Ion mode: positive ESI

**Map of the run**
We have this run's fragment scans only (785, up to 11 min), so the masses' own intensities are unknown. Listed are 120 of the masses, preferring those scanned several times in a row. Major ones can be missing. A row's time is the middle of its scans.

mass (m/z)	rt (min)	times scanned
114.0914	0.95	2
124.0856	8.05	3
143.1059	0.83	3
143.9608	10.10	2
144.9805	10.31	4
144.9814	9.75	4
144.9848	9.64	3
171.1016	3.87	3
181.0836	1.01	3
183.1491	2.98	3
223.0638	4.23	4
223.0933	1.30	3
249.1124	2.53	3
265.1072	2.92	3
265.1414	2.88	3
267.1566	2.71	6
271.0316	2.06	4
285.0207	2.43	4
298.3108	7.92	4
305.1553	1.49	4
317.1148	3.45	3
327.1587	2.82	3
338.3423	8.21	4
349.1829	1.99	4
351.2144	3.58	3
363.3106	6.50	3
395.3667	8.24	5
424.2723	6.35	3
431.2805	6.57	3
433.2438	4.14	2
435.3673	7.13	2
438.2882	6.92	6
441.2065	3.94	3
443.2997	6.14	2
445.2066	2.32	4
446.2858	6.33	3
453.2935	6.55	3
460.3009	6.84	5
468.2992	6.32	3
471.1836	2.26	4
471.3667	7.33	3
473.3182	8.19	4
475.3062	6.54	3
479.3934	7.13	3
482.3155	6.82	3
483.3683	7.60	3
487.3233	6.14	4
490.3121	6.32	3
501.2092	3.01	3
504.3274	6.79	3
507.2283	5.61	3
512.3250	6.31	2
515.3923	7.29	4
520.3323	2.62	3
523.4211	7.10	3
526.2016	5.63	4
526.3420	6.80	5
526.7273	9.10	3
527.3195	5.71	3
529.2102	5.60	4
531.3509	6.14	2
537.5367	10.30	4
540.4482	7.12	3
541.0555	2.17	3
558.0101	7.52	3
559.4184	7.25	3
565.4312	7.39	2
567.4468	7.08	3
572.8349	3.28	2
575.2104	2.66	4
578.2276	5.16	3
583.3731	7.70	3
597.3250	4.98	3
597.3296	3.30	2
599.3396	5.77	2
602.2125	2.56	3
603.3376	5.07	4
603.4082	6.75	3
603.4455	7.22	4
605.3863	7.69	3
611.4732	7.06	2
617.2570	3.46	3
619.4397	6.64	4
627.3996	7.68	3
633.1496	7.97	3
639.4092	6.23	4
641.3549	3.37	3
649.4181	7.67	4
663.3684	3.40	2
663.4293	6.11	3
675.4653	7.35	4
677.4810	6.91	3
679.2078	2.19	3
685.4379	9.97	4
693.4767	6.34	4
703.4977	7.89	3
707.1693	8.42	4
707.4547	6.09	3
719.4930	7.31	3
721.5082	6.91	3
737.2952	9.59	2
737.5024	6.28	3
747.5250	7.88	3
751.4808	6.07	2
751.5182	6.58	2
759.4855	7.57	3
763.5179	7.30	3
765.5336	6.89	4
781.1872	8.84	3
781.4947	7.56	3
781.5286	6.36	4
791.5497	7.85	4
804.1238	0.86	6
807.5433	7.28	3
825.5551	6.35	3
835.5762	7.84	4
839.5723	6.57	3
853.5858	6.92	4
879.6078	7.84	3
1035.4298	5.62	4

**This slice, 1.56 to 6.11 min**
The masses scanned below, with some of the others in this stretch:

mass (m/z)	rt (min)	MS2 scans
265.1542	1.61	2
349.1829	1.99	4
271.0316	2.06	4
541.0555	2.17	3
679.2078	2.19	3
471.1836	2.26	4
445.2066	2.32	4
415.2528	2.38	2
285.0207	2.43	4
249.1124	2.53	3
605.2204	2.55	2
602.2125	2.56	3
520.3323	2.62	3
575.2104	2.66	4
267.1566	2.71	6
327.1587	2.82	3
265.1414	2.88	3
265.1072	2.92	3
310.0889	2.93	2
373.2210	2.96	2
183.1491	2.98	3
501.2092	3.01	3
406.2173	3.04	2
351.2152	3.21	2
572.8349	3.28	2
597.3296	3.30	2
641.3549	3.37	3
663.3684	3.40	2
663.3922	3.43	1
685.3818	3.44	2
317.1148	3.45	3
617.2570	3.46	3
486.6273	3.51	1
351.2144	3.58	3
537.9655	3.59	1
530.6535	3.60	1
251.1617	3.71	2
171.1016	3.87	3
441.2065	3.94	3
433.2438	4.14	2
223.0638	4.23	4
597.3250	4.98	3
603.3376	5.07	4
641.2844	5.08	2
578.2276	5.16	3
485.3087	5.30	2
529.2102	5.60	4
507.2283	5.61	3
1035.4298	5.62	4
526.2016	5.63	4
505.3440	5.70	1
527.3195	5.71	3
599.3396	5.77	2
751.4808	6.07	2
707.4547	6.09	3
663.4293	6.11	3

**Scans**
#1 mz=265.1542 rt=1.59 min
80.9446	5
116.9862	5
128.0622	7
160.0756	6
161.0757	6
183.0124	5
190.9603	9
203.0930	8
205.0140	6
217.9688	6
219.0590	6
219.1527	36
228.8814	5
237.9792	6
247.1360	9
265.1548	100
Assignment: Best ion formula, uncertain: C14H21N2O3+. A better scan would help confirm this.

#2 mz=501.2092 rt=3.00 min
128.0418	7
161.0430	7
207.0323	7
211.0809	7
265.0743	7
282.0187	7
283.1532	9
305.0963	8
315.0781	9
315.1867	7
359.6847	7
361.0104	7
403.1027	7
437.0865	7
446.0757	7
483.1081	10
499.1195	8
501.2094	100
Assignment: Best ion formula, uncertain: C25H34NaO9+. Another ion of the same compound would help confirm this.

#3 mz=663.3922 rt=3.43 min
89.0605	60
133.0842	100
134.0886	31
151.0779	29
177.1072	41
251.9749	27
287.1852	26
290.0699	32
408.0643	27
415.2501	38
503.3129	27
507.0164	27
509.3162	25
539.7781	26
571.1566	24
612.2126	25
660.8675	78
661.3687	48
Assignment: Best ion formula, uncertain: C33H59O13+. A better scan would help confirm this.

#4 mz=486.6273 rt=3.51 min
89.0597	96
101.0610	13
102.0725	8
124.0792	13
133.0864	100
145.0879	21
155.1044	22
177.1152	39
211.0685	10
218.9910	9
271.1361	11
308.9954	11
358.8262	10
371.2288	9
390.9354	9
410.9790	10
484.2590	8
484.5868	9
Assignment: Small ions: 133.0864 C6H13O3+, 89.0597 C4H9O2+. Commonly read as 133.0864 (polyethylene glycol unit), 89.0597 (polyethylene glycol unit), though other structures fit.

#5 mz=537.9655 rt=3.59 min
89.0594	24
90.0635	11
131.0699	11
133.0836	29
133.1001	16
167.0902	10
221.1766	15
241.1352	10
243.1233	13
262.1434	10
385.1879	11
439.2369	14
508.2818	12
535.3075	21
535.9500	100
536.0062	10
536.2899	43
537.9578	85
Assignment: Small ions: 131.0699 C6H11O3+, 89.0594 C4H9O2+. Commonly read as 89.0594 (polyethylene glycol unit), though other structures fit.

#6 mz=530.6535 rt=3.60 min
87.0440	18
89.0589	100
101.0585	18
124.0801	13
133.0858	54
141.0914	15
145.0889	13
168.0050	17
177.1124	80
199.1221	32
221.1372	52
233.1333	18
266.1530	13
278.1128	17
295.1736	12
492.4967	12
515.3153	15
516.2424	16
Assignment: Small ions: 141.0914 C8H13O2+, 133.0858 C6H13O3+, 89.0589 C4H9O2+, 87.0440 C4H7O2+. Commonly read as 133.0858 (polyethylene glycol unit), 89.0589 (polyethylene glycol unit), though other structures fit.

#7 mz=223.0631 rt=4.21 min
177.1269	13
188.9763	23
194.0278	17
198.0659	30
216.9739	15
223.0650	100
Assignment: Reads as siloxane background ion. A better scan would help confirm this. (p = 0.93)

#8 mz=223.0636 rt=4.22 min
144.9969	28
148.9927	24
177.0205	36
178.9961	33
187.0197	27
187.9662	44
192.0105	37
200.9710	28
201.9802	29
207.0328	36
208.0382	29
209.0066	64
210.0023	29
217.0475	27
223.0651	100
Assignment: Reads as siloxane background ion. A better scan would help confirm this. (p = 0.93)

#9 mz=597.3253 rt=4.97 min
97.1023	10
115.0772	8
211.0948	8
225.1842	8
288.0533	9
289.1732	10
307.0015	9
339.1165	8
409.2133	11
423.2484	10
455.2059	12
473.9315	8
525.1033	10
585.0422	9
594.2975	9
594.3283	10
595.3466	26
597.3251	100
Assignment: The ion is C29H50NaO11+. A better scan would help confirm this.

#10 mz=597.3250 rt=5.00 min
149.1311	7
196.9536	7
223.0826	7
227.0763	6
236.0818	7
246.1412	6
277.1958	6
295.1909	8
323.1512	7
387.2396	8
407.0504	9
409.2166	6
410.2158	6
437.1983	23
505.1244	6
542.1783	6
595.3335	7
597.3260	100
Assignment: The ion is C29H50NaO11+. A better scan would help confirm this.

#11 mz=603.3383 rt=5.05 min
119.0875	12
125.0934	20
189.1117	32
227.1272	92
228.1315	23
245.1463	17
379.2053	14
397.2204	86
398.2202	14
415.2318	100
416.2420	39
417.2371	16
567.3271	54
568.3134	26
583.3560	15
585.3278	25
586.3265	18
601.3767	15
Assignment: Best ion formula, uncertain: C30H51O12+. (p = 0.58).
Annotated peaks:
189.1117 C9H17O4+
227.1272 C12H19O4+
397.2204 C21H33O7+
415.2318 C21H35O8+ (C9H16O4 lost)
585.3278 C30H49O11+ (H2O lost)

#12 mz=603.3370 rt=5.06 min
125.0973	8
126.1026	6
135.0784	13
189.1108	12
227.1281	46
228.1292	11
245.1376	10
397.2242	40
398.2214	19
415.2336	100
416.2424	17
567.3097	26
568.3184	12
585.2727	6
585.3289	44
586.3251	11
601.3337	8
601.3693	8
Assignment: The ion is C30H51O12+. Another ion of the same compound would help confirm this.

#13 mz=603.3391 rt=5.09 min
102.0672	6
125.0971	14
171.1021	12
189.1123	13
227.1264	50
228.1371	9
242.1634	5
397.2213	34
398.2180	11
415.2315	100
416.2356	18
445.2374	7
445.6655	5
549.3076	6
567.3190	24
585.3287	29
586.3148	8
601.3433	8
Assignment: Best ion formula, uncertain: C30H51O12+. Another ion of the same compound would help confirm this. (p = 0.62).
Annotated peaks:
171.1021 C9H15O3+
189.1123 C9H17O4+
227.1264 C12H19O4+
397.2213 C21H33O7+
415.2315 C21H35O8+ (C9H16O4 lost)

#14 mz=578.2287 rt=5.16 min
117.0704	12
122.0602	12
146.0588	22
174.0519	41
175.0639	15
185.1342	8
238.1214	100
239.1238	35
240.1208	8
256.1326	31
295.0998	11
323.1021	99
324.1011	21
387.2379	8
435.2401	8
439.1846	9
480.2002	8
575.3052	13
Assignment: Small ions: 122.0602 C7H8NO+, 117.0704 C9H9+.

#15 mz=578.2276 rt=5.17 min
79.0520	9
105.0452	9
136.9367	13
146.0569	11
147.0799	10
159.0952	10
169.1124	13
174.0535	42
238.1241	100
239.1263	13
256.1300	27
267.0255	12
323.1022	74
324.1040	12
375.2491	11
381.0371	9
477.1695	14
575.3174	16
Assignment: Small ions: 105.0452 C6H5N2+.

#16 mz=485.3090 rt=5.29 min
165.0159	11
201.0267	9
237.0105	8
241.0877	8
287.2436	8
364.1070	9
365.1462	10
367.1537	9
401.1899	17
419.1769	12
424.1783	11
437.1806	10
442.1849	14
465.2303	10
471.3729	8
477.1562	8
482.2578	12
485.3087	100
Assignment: Best ion formula, uncertain: C24H46NaO8+. Another ion of the same compound would help confirm this.

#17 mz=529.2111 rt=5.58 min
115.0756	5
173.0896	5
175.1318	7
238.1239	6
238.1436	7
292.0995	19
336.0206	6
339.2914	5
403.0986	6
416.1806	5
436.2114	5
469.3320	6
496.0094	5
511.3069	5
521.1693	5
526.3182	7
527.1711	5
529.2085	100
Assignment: The ion is C32H30N2NaO4+. A better scan would help confirm this.

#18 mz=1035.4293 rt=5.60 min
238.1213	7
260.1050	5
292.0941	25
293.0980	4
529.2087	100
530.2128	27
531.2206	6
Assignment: The ion is C64H60N4NaO8+. Some main peaks are unassigned, so the spectrum may be mixed.

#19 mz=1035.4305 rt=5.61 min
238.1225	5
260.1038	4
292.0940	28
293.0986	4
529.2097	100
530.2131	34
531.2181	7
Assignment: The ion is C64H60N4NaO8+. Some main peaks are unassigned, so the spectrum may be mixed.

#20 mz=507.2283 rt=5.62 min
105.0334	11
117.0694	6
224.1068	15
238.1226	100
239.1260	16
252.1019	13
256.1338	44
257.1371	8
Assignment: C32H30N2O4, seen as [M+H]+. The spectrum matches Asperphenamate, O=C(NC(COC(=O)C(Cc1ccccc1)NC(=O)c1ccccc1)Cc1ccccc1)c1ccccc1 (MSI level 2). Class: Organic acids and derivatives > Carboxylic acids and derivatives.
Annotated peaks:
105.0334 C7H5O+ benzoyl
117.0694 C9H9+
224.1068 C15H14NO+
238.1226 C16H16NO+
252.1019 C16H14NO2+
256.1338 C16H18NO2+

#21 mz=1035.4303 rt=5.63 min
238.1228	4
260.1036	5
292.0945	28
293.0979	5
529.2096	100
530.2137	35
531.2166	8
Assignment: Elutes with scan 20, and the two masses fit one molecule, C32H30N2O4, as [M+H]+ there and [2M+Na]+ here. That would make the ion C64H60N4NaO8+.

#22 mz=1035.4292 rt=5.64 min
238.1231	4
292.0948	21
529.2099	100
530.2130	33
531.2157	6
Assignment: Comes out with scan 20, and the two masses fit one molecule, C32H30N2O4, as [M+H]+ there and [2M+Na]+ here. That would make the ion C64H60N4NaO8+.

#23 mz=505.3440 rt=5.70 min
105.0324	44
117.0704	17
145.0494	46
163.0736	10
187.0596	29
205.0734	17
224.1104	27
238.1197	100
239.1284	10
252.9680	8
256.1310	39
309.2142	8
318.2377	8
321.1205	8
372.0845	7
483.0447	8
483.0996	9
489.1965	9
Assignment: Small ions: 145.0494 C6H9O4+, 117.0704 C9H9+.

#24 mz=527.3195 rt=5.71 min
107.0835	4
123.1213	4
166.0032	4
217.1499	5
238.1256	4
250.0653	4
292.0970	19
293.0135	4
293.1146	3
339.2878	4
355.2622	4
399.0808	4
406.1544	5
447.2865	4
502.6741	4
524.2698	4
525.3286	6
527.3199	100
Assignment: Best ion formula, uncertain: C26H48NaO9+. Another ion of the same compound would help confirm this.

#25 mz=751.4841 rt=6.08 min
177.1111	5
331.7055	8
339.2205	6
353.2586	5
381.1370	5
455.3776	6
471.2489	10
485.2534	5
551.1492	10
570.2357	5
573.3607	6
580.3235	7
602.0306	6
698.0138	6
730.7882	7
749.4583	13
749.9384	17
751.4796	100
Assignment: Best ion formula, uncertain: C36H72NaO14+. A better scan would help confirm this.

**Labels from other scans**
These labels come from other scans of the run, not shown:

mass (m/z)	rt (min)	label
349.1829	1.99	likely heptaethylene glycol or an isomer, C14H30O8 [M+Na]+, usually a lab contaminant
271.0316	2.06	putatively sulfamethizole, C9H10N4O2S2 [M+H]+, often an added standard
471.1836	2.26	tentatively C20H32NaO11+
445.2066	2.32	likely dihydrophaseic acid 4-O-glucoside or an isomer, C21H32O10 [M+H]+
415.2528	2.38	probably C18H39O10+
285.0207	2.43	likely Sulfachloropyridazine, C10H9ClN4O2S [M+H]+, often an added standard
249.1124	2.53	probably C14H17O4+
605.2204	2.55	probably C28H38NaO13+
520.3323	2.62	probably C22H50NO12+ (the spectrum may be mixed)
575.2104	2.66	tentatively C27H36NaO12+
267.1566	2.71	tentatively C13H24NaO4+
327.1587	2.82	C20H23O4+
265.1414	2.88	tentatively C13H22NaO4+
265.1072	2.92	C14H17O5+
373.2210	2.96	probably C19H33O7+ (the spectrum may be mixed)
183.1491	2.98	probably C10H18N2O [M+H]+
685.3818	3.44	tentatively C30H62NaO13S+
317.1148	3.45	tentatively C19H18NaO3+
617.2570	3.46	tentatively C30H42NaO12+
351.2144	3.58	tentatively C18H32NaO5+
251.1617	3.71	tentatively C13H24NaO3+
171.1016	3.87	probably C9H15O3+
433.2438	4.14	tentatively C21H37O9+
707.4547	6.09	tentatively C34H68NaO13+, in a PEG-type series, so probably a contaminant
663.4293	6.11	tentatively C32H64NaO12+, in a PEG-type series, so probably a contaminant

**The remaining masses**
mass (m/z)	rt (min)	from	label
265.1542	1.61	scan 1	tentatively C14H21N2O3+
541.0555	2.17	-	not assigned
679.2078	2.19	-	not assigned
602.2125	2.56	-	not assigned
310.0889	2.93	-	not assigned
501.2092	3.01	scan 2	tentatively C25H34NaO9+
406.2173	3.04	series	likely an ethoxylated polymer, in a series with steps of C2H4O
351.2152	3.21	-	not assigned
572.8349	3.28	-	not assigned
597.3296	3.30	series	likely an ethoxylated polymer, in a series with steps of C2H4O
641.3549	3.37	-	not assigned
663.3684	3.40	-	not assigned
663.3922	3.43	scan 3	tentatively C33H59O13+
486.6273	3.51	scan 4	not assigned
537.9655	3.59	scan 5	not assigned
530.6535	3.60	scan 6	not assigned
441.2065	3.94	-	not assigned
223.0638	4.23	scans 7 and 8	probably a siloxane background ion
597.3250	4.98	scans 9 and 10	probably C29H50NaO11+
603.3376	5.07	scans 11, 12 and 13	tentatively C30H51O12+
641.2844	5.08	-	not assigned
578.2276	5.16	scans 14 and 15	not assigned
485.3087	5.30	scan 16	tentatively C24H46NaO8+
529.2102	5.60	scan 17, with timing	probably [M+Na]+ of the molecule that gives 507.2283 (putatively Asperphenamate)
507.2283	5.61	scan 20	putatively Asperphenamate, C32H30N2O4 [M+H]+
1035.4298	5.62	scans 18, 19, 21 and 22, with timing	probably [2M+Na]+ of the molecule that gives 507.2283 (putatively Asperphenamate)
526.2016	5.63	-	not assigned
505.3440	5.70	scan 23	not assigned
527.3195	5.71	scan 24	tentatively C26H48NaO9+
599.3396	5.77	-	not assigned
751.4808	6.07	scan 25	tentatively C36H72NaO14+, in a PEG-type series, so probably a contaminant

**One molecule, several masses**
- At 5.61 min, 3 masses probably come from one molecule, putatively Asperphenamate (C32H30N2O4): 507.2283 [M+H]+, 529.2102 [M+Na]+ and 1035.4298 [2M+Na]+.